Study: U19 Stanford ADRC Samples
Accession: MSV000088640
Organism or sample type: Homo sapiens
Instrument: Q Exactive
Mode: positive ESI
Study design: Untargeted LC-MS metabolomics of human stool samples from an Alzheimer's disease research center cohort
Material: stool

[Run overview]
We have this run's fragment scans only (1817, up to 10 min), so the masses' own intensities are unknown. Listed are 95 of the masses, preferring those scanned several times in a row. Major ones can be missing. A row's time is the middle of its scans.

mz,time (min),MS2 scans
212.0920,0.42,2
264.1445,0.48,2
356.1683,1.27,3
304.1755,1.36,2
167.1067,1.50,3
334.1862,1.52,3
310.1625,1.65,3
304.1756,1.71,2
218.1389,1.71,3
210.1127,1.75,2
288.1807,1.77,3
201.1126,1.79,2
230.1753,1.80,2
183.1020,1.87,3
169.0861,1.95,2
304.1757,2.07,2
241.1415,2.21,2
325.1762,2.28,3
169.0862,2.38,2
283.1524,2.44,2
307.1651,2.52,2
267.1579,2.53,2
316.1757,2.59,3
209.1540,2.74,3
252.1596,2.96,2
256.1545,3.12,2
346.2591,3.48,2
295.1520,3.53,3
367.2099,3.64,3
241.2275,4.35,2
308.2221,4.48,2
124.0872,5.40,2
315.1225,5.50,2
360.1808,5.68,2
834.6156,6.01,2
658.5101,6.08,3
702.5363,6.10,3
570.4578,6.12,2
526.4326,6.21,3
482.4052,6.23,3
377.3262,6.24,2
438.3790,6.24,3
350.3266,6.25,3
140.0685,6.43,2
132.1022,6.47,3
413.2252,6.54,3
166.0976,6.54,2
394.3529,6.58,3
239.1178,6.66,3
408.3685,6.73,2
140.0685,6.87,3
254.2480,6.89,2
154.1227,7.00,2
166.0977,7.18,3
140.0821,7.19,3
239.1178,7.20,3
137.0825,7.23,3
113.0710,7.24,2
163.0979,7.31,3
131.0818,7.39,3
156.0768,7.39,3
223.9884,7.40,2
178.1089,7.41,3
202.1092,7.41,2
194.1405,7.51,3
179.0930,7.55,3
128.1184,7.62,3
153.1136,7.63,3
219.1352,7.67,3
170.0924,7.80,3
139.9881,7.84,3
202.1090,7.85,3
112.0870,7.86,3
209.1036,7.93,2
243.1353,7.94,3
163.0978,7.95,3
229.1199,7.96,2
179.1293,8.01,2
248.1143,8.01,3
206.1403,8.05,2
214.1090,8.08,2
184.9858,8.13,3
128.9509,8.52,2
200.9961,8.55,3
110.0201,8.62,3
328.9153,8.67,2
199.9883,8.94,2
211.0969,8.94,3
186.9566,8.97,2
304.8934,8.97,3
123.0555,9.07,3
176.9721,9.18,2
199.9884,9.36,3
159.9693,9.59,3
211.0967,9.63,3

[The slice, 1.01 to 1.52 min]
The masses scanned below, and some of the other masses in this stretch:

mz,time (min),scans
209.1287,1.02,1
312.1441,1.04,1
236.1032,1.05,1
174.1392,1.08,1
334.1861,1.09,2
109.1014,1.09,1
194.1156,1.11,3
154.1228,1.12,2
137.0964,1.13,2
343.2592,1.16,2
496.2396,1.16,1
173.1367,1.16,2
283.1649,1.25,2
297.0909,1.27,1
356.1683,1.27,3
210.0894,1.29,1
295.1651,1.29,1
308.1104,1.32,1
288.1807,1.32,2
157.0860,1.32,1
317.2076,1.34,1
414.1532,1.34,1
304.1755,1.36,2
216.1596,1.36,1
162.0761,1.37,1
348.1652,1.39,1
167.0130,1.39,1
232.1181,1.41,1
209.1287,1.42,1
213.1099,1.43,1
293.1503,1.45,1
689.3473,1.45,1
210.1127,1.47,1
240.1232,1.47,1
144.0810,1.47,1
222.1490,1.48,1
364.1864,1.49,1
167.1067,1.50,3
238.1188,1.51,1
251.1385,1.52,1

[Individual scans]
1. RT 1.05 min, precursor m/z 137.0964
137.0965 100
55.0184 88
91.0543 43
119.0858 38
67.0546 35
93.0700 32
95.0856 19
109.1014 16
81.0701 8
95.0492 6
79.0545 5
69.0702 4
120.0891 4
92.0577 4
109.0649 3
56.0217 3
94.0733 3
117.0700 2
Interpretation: Ion formula C9H13O+; adduct and structure open. Possibly formed in the source.
Annotated peaks:
  137.0965: C9H13O+ (precursor)
  119.0858: C9H11+ (loss of H2O)
  109.1014: C8H13+ (loss of CO)
  95.0856: C7H11+ (loss of C2H2O)
  95.0492: C6H7O+ (loss of C3H6)
  93.0700: C7H9+ (loss of C2H4O)
  91.0543: C7H7+ (loss of C2H6O)
  81.0701: C6H9+ (loss of C3H4O)
  79.0545: C6H7+ (loss of C3H6O)
  69.0702: C5H9+ (loss of C4H4O)
  67.0546: C5H7+ (loss of C4H6O)
  55.0184: C3H3O+ (loss of C6H10)

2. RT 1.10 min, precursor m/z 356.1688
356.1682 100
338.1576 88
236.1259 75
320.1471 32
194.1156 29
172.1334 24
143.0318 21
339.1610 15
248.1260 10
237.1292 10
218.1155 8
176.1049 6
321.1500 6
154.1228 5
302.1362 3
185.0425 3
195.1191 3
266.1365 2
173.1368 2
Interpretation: C15H27NNaO7+; most likely C15H27NO7 as [M+Na]+. No structure assigned.
Annotated peaks:
  356.1682: C15H27NNaO7+ (precursor)
  338.1576: C15H25NNaO6+ (loss of H2O)
  248.1260: C12H19NNaO3+
  236.1259: C11H19NNaO3+
  218.1155: C11H17NNaO2+
  194.1156: C9H17NNaO2+
  176.1049: C9H15NNaO+
  172.1334: C9H18NO2+
  154.1228: C9H16NO+
  143.0318: C4H8NaO4+

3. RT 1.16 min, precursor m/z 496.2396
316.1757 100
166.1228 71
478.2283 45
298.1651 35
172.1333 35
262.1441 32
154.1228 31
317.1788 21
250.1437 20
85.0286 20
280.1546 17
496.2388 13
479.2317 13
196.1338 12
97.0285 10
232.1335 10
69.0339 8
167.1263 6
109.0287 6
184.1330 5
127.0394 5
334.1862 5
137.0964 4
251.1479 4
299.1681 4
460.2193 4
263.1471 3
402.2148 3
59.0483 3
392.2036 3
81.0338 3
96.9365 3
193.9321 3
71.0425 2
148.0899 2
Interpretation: C21H38NO12+; most likely C21H37NO12 as [M+H]+. No structure assigned.
Annotated peaks:
  496.2388: C21H38NO12+ (precursor)
  478.2283: C21H36NO11+ (loss of H2O)
  334.1862: C15H28NO7+
  316.1757: C15H26NO6+
  298.1651: C15H24NO5+
  262.1441: C15H20NO3+
  250.1437: C14H20NO3+
  232.1335: C14H18NO2+
  196.1338: C11H18NO2+
  184.1330: C10H18NO2+
  172.1333: C9H18NO2+
  166.1228: C10H16NO+
  154.1228: C9H16NO+
  137.0964: C9H13O+
  127.0394: C6H7O3+
  109.0287: C6H5O2+
  97.0285: C5H5O2+
  85.0286: C4H5O2+
  69.0339: C4H5O+

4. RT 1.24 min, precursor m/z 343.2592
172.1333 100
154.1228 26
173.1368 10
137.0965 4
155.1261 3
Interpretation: Ion formula C18H35N2O4+; adduct and structure open. Class: Carboxylic acids and derivatives.
Annotated peaks:
  172.1333: C9H18NO2+
  154.1228: C9H16NO+
  137.0965: C9H13O+

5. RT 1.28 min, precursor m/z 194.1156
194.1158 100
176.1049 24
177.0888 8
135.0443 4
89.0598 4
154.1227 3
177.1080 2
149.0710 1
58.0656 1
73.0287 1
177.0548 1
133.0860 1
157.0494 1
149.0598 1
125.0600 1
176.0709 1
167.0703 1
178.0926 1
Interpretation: [M+Na]+ of C9H17NO2: gabapentin, NCC1(CC(=O)O)CCCCC1.
Annotated peaks:
  194.1158: C9H17NNaO2+ (precursor)
  177.0888: C9H14NaO2+ (loss of NH3)
  176.1049: C9H15NNaO+ (loss of H2O)
  154.1227: C9H16NO+ (loss of HNaO)
  58.0656: C3H8N+
Chance of each structure for C9H17NO2 [M+Na]+:
  95% gabapentin, NCC1(CC(=O)O)CCCCC1
  5% something else

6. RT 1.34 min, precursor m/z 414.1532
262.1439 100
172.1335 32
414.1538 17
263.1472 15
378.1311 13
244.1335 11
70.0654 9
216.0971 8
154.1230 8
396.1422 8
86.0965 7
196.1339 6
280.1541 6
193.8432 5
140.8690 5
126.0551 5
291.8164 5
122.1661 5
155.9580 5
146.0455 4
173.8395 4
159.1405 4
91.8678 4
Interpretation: Precursor loses 2 H2O to 378.1311. Small ions: 172.1335 C9H18NO2+, 154.1230 C9H16NO+, 86.0965 C5H12N+, 70.0654 C4H8N+. Ranked ion formulas (unconfirmed): C20H25NNaO7+, score 0.44. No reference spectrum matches.

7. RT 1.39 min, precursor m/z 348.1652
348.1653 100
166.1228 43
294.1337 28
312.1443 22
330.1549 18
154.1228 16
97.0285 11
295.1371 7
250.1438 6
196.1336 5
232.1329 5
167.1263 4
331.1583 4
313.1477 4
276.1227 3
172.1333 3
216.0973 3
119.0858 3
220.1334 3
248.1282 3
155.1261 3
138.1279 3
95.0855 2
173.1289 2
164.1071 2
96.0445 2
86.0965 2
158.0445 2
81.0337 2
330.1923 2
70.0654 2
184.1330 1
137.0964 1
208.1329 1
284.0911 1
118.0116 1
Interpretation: Ion formula C15H26NO8+; adduct and structure open.
Annotated peaks:
  348.1653: C15H26NO8+ (precursor)
  330.1549: C15H24NO7+ (loss of H2O)
  312.1443: C15H22NO6+ (loss of 2 H2O)
  294.1337: C15H20NO5+ (loss of 3 H2O)
  276.1227: C15H18NO4+
  250.1438: C14H20NO3+
  248.1282: C14H18NO3+
  232.1329: C14H18NO2+
  220.1334: C13H18NO2+
  196.1336: C11H18NO2+
  172.1333: C9H18NO2+
  166.1228: C10H16NO+
  164.1071: C10H14NO+
  158.0445: C6H8NO4+
  154.1228: C9H16NO+
  138.1279: C9H16N+
  119.0858: C9H11+
  97.0285: C5H5O2+
  96.0445: C5H6NO+
  95.0855: C7H11+
  86.0965: C5H12N+
  81.0337: C5H5O+

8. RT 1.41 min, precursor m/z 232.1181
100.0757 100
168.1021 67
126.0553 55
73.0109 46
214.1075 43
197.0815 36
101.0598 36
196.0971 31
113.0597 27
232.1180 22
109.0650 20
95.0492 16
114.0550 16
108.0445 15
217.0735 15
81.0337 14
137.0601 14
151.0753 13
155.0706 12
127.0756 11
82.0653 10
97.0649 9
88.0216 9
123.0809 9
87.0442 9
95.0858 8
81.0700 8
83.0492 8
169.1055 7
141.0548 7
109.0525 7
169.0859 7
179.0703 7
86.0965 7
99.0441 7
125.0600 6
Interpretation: Ion formula C10H18NO5+; adduct and structure open.
Annotated peaks:
  232.1180: C10H18NO5+ (precursor)
  214.1075: C10H16NO4+ (loss of H2O)
  197.0815: C10H13O4+ (loss of H2O + NH3)
  196.0971: C10H14NO3+ (loss of 2 H2O)
  179.0703: C10H11O3+ (loss of 2 H2O + NH3)
  169.0859: C9H13O3+ (loss of CH5NO2)
  168.1021: C9H14NO2+ (loss of CH2O2 + H2O)
  155.0706: C8H11O3+ (loss of C2H7NO2)
  151.0753: C9H11O2+
  141.0548: C7H9O3+ (loss of C3H9NO2)
  137.0601: C8H9O2+
  127.0756: C7H11O2+
  126.0553: C6H8NO2+
  125.0600: C7H9O2+
  123.0809: C8H11O+
  114.0550: C5H8NO2+
  113.0597: C6H9O2+
  109.0650: C7H9O+
  108.0445: C6H6NO+
  101.0598: C5H9O2+
  100.0757: C5H10NO+
  99.0441: C5H7O2+
  97.0649: C6H9O+
  95.0858: C7H11+
  95.0492: C6H7O+
  87.0442: C4H7O2+
  86.0965: C5H12N+
  83.0492: C5H7O+
  82.0653: C5H8N+
  81.0700: C6H9+
  81.0337: C5H5O+

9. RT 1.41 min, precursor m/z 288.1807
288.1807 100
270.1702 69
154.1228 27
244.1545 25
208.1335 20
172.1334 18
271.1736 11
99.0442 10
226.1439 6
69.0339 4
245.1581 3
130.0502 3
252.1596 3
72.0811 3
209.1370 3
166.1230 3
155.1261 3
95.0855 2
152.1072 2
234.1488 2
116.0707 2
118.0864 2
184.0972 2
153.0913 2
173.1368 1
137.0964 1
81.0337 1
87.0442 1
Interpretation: C14H26NO5+; most likely C14H25NO5 as [M+H]+. No structure assigned.
Annotated peaks:
  288.1807: C14H26NO5+ (precursor)
  270.1702: C14H24NO4+ (loss of H2O)
  252.1596: C14H22NO3+ (loss of 2 H2O)
  244.1545: C12H22NO4+ (loss of C2H4O)
  226.1439: C12H20NO3+ (loss of C2H6O2)
  208.1335: C12H18NO2+
  172.1334: C9H18NO2+
  154.1228: C9H16NO+
  130.0502: C5H8NO3+
  99.0442: C5H7O2+
  72.0811: C4H10N+
  69.0339: C4H5O+

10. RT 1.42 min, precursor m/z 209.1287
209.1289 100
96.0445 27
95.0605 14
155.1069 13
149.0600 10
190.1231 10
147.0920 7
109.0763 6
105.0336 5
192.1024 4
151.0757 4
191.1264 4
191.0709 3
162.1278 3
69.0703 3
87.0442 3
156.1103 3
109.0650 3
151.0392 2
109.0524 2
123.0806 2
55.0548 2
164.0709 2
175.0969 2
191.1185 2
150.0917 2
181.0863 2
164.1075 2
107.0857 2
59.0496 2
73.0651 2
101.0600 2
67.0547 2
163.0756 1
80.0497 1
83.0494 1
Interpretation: Ion formula C11H17N2O2+; adduct and structure open.
Annotated peaks:
  209.1289: C11H17N2O2+ (precursor)
  192.1024: C11H14NO2+ (loss of NH3)
  191.1185: C11H15N2O+ (loss of H2O)
  164.1075: C10H14NO+ (loss of CH3NO)
  164.0709: C9H10NO2+ (loss of C2H7N)
  163.0756: C10H11O2+ (loss of CH6N2)
  155.1069: C9H15O2+ (loss of C2H2N2)
  151.0757: C9H11O2+ (loss of C2H6N2)
  150.0917: C9H12NO+ (loss of C2H5NO)
  149.0600: C9H9O2+ (loss of C2H8N2)
  147.0920: C9H11N2+ (loss of C2H6O2)
  123.0806: C8H11O+ (loss of C3H6N2O)
  109.0763: C6H9N2+
  109.0650: C7H9O+
  107.0857: C8H11+
  105.0336: C7H5O+
  101.0600: C5H9O2+
  96.0445: C5H6NO+
  95.0605: C5H7N2+
  87.0442: C4H7O2+
  83.0494: C5H7O+
  80.0497: C5H6N+
  73.0651: C4H9O+
  69.0703: C5H9+
  67.0547: C5H7+
  59.0496: C3H7O+
  55.0548: C4H7+

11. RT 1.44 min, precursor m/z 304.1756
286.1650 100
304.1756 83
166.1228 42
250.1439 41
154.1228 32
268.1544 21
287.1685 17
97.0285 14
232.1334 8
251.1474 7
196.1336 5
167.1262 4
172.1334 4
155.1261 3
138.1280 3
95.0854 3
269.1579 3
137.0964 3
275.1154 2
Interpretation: C14H26NO6+; most likely C14H25NO6 as [M+H]+. No structure assigned.
Annotated peaks:
  304.1756: C14H26NO6+ (precursor)
  286.1650: C14H24NO5+ (loss of H2O)
  268.1544: C14H22NO4+ (loss of 2 H2O)
  250.1439: C14H20NO3+ (loss of 3 H2O)
  232.1334: C14H18NO2+
  196.1336: C11H18NO2+
  166.1228: C10H16NO+
  154.1228: C9H16NO+
  97.0285: C5H5O2+
Chance of each structure for C14H25NO6 [M+H]+:
  14% O=C(O)CC1(CNCC2(O)OCC(O)C2O)CCCCC1 (in silico)
  3% CC(C)CC1CC(=O)N(CC2(O)OCC(O)C(O)C2O)C1
  83% something else

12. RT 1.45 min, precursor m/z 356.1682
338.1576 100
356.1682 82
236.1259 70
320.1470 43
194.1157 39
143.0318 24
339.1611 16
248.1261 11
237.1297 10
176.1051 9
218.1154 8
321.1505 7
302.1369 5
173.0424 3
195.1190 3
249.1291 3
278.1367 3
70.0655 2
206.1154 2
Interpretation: Ion formula C15H27NNaO7+; adduct and structure open.
Annotated peaks:
  356.1682: C15H27NNaO7+ (precursor)
  338.1576: C15H25NNaO6+ (loss of H2O)
  248.1261: C12H19NNaO3+
  236.1259: C11H19NNaO3+
  218.1154: C11H17NNaO2+
  194.1157: C9H17NNaO2+
  176.1051: C9H15NNaO+
  143.0318: C4H8NaO4+

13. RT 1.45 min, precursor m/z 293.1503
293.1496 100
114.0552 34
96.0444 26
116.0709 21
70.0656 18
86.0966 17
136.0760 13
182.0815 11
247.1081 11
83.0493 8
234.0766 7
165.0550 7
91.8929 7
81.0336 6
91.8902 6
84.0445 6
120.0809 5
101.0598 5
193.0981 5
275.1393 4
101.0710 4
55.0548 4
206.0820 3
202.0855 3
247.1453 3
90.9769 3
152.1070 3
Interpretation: Best ion formula, uncertain: C15H21N2O4+.
Annotated peaks:
  293.1496: C15H21N2O4+ (precursor)
  275.1393: C15H19N2O3+ (loss of H2O)
  247.1453: C14H19N2O2+ (loss of CH2O2)
  247.1081: C13H15N2O3+ (loss of C2H6O)
  234.0766: C12H12NO4+ (loss of C3H9N)
  206.0820: C11H12NO3+ (loss of C4H9NO)
  193.0981: C10H13N2O2+
  182.0815: C9H12NO3+
  165.0550: C9H9O3+
  152.1070: C9H14NO+
  136.0760: C8H10NO+
  120.0809: C8H10N+
  116.0709: C5H10NO2+
  114.0552: C5H8NO2+
  101.0710: C4H9N2O+
  101.0598: C5H9O2+
  96.0444: C5H6NO+
  86.0966: C5H12N+
  84.0445: C4H6NO+
  83.0493: C5H7O+
  81.0336: C5H5O+
  70.0656: C4H8N+
  55.0548: C4H7+

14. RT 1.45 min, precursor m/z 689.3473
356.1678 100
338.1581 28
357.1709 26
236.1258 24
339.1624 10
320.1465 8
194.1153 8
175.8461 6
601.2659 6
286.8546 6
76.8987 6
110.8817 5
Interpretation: C30H54N2NaO14+; most likely C15H27NO7 as [2M+Na]+. No structure assigned. This ion alone may not settle the call.
Annotated peaks:
  356.1678: C15H27NNaO7+
  338.1581: C15H25NNaO6+
  320.1465: C15H23NNaO5+
  236.1258: C11H19NNaO3+
  194.1153: C9H17NNaO2+

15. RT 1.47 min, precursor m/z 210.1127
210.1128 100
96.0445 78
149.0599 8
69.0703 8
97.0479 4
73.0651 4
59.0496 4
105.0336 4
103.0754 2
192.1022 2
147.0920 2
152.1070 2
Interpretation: Best ion formula, uncertain: C11H16NO3+.
Annotated peaks:
  210.1128: C11H16NO3+ (precursor)
  149.0599: C9H9O2+ (loss of C2H7NO)
  105.0336: C7H5O+
  96.0445: C5H6NO+
  73.0651: C4H9O+
  69.0703: C5H9+
  59.0496: C3H7O+
Chance of each structure for C11H15NO3 [M+H]+:
  11% 6-(4-oxo-1-pyridinyl)hexanoic acid, O=C(O)CCCCCn1ccc(=O)cc1
  5% 6-pyridin-3-yloxyhexanoic acid, O=C(O)CCCCCOc1cccnc1
  84% something else

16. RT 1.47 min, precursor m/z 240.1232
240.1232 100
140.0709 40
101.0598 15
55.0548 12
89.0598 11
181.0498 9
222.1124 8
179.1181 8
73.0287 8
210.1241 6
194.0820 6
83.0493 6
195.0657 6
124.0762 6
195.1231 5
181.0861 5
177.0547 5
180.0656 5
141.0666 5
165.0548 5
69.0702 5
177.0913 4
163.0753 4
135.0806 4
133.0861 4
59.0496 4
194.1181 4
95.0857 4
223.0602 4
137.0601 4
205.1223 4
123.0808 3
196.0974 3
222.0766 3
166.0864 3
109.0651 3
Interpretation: Ion formula C12H18NO4+; adduct and structure open.
Annotated peaks:
  240.1232: C12H18NO4+ (precursor)
  222.1124: C12H16NO3+ (loss of H2O)
  196.0974: C10H14NO3+ (loss of C2H4O)
  195.0657: C10H11O4+ (loss of C2H7N)
  194.1181: C11H16NO2+ (loss of CH2O2)
  194.0820: C10H12NO3+ (loss of C2H6O)
  181.0861: C10H13O3+ (loss of C2H5NO)
  181.0498: C9H9O4+ (loss of C3H9N)
  180.0656: C9H10NO3+ (loss of C3H8O)
  177.0913: C11H13O2+ (loss of CH5NO2)
  177.0547: C10H9O3+
  166.0864: C9H12NO2+ (loss of C3H6O2)
  165.0548: C9H9O3+ (loss of C3H9NO)
  163.0753: C10H11O2+ (loss of C2H7NO2)
  140.0709: C7H10NO2+
  137.0601: C8H9O2+
  135.0806: C9H11O+
  133.0861: C6H13O3+
  124.0762: C7H10NO+
  123.0808: C8H11O+
  109.0651: C7H9O+
  101.0598: C5H9O2+
  95.0857: C7H11+
  89.0598: C4H9O2+
  83.0493: C5H7O+
  73.0287: C3H5O2+
  69.0702: C5H9+
  59.0496: C3H7O+
  55.0548: C4H7+

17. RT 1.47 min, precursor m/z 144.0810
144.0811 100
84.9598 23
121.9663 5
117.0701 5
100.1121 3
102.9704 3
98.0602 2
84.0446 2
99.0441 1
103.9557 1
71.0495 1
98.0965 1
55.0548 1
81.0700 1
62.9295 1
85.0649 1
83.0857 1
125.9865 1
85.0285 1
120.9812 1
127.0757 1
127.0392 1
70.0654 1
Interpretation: Best ion formula, uncertain: C10H10N+. This scan alone may not settle the call.

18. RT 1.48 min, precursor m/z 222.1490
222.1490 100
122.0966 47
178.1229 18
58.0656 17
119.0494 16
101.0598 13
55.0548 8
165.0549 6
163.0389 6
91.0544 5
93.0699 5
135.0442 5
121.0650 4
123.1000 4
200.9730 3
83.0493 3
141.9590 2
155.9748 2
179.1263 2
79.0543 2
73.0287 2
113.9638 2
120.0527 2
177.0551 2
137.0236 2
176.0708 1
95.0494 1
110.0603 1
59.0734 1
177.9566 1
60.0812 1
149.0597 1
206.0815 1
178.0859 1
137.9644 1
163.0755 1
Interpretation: Ion formula C13H20NO2+; adduct and structure open.
Annotated peaks:
  222.1490: C13H20NO2+ (precursor)
  178.1229: C11H16NO+ (loss of C2H4O)
  135.0442: C8H7O2+ (loss of C5H13N)
  122.0966: C8H12N+
  121.0650: C8H9O+
  119.0494: C8H7O+
  101.0598: C5H9O2+
  93.0699: C7H9+
  91.0544: C7H7+
  83.0493: C5H7O+
  79.0543: C6H7+
  73.0287: C3H5O2+
  58.0656: C3H8N+
  55.0548: C4H7+

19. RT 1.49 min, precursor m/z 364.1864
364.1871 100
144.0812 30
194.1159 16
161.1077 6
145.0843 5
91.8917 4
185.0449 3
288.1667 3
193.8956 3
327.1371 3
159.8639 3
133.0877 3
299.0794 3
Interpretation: Precursor loses C8H13NO5 to 161.1077. Small ions: 161.1077 C10H13N2+, 144.0812 C10H10N+. Ranked ion formulas (unconfirmed): C18H26N3O5+, score 0.22. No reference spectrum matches.

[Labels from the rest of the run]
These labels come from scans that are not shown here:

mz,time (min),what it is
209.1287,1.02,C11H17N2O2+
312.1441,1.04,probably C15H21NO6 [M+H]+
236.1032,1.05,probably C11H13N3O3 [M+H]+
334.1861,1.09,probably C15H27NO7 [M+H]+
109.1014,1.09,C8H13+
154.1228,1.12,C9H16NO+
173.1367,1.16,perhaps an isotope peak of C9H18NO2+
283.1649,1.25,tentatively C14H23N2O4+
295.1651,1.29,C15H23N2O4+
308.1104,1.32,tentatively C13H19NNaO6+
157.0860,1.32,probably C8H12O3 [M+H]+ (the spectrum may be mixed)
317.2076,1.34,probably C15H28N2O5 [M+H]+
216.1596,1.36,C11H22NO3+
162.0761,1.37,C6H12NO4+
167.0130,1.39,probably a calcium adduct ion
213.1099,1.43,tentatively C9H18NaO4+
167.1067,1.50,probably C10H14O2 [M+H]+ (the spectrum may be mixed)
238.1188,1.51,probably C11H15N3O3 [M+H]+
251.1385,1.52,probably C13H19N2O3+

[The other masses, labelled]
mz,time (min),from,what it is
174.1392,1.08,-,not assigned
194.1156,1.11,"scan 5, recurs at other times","gabapentin, C9H17NO2 [M+Na]+ (perhaps background, or a peak's tail)"
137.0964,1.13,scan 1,C9H13O+
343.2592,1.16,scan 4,C18H35N2O4+
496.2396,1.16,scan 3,probably C21H37NO12 [M+H]+
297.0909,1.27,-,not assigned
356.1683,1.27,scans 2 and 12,probably C15H27NO7 [M+Na]+
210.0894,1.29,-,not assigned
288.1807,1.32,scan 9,probably C14H25NO5 [M+H]+
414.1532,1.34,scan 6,not assigned
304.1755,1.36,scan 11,probably C14H25NO6 [M+H]+
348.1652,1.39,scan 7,C15H26NO8+
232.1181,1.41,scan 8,C10H18NO5+
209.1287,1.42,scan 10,C11H17N2O2+
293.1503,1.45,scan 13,tentatively C15H21N2O4+
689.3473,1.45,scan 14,probably C15H27NO7 [2M+Na]+
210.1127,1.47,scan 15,tentatively C11H16NO3+
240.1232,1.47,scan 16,C12H18NO4+
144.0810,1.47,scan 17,tentatively C10H10N+
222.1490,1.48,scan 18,C13H20NO2+
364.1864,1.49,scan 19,not assigned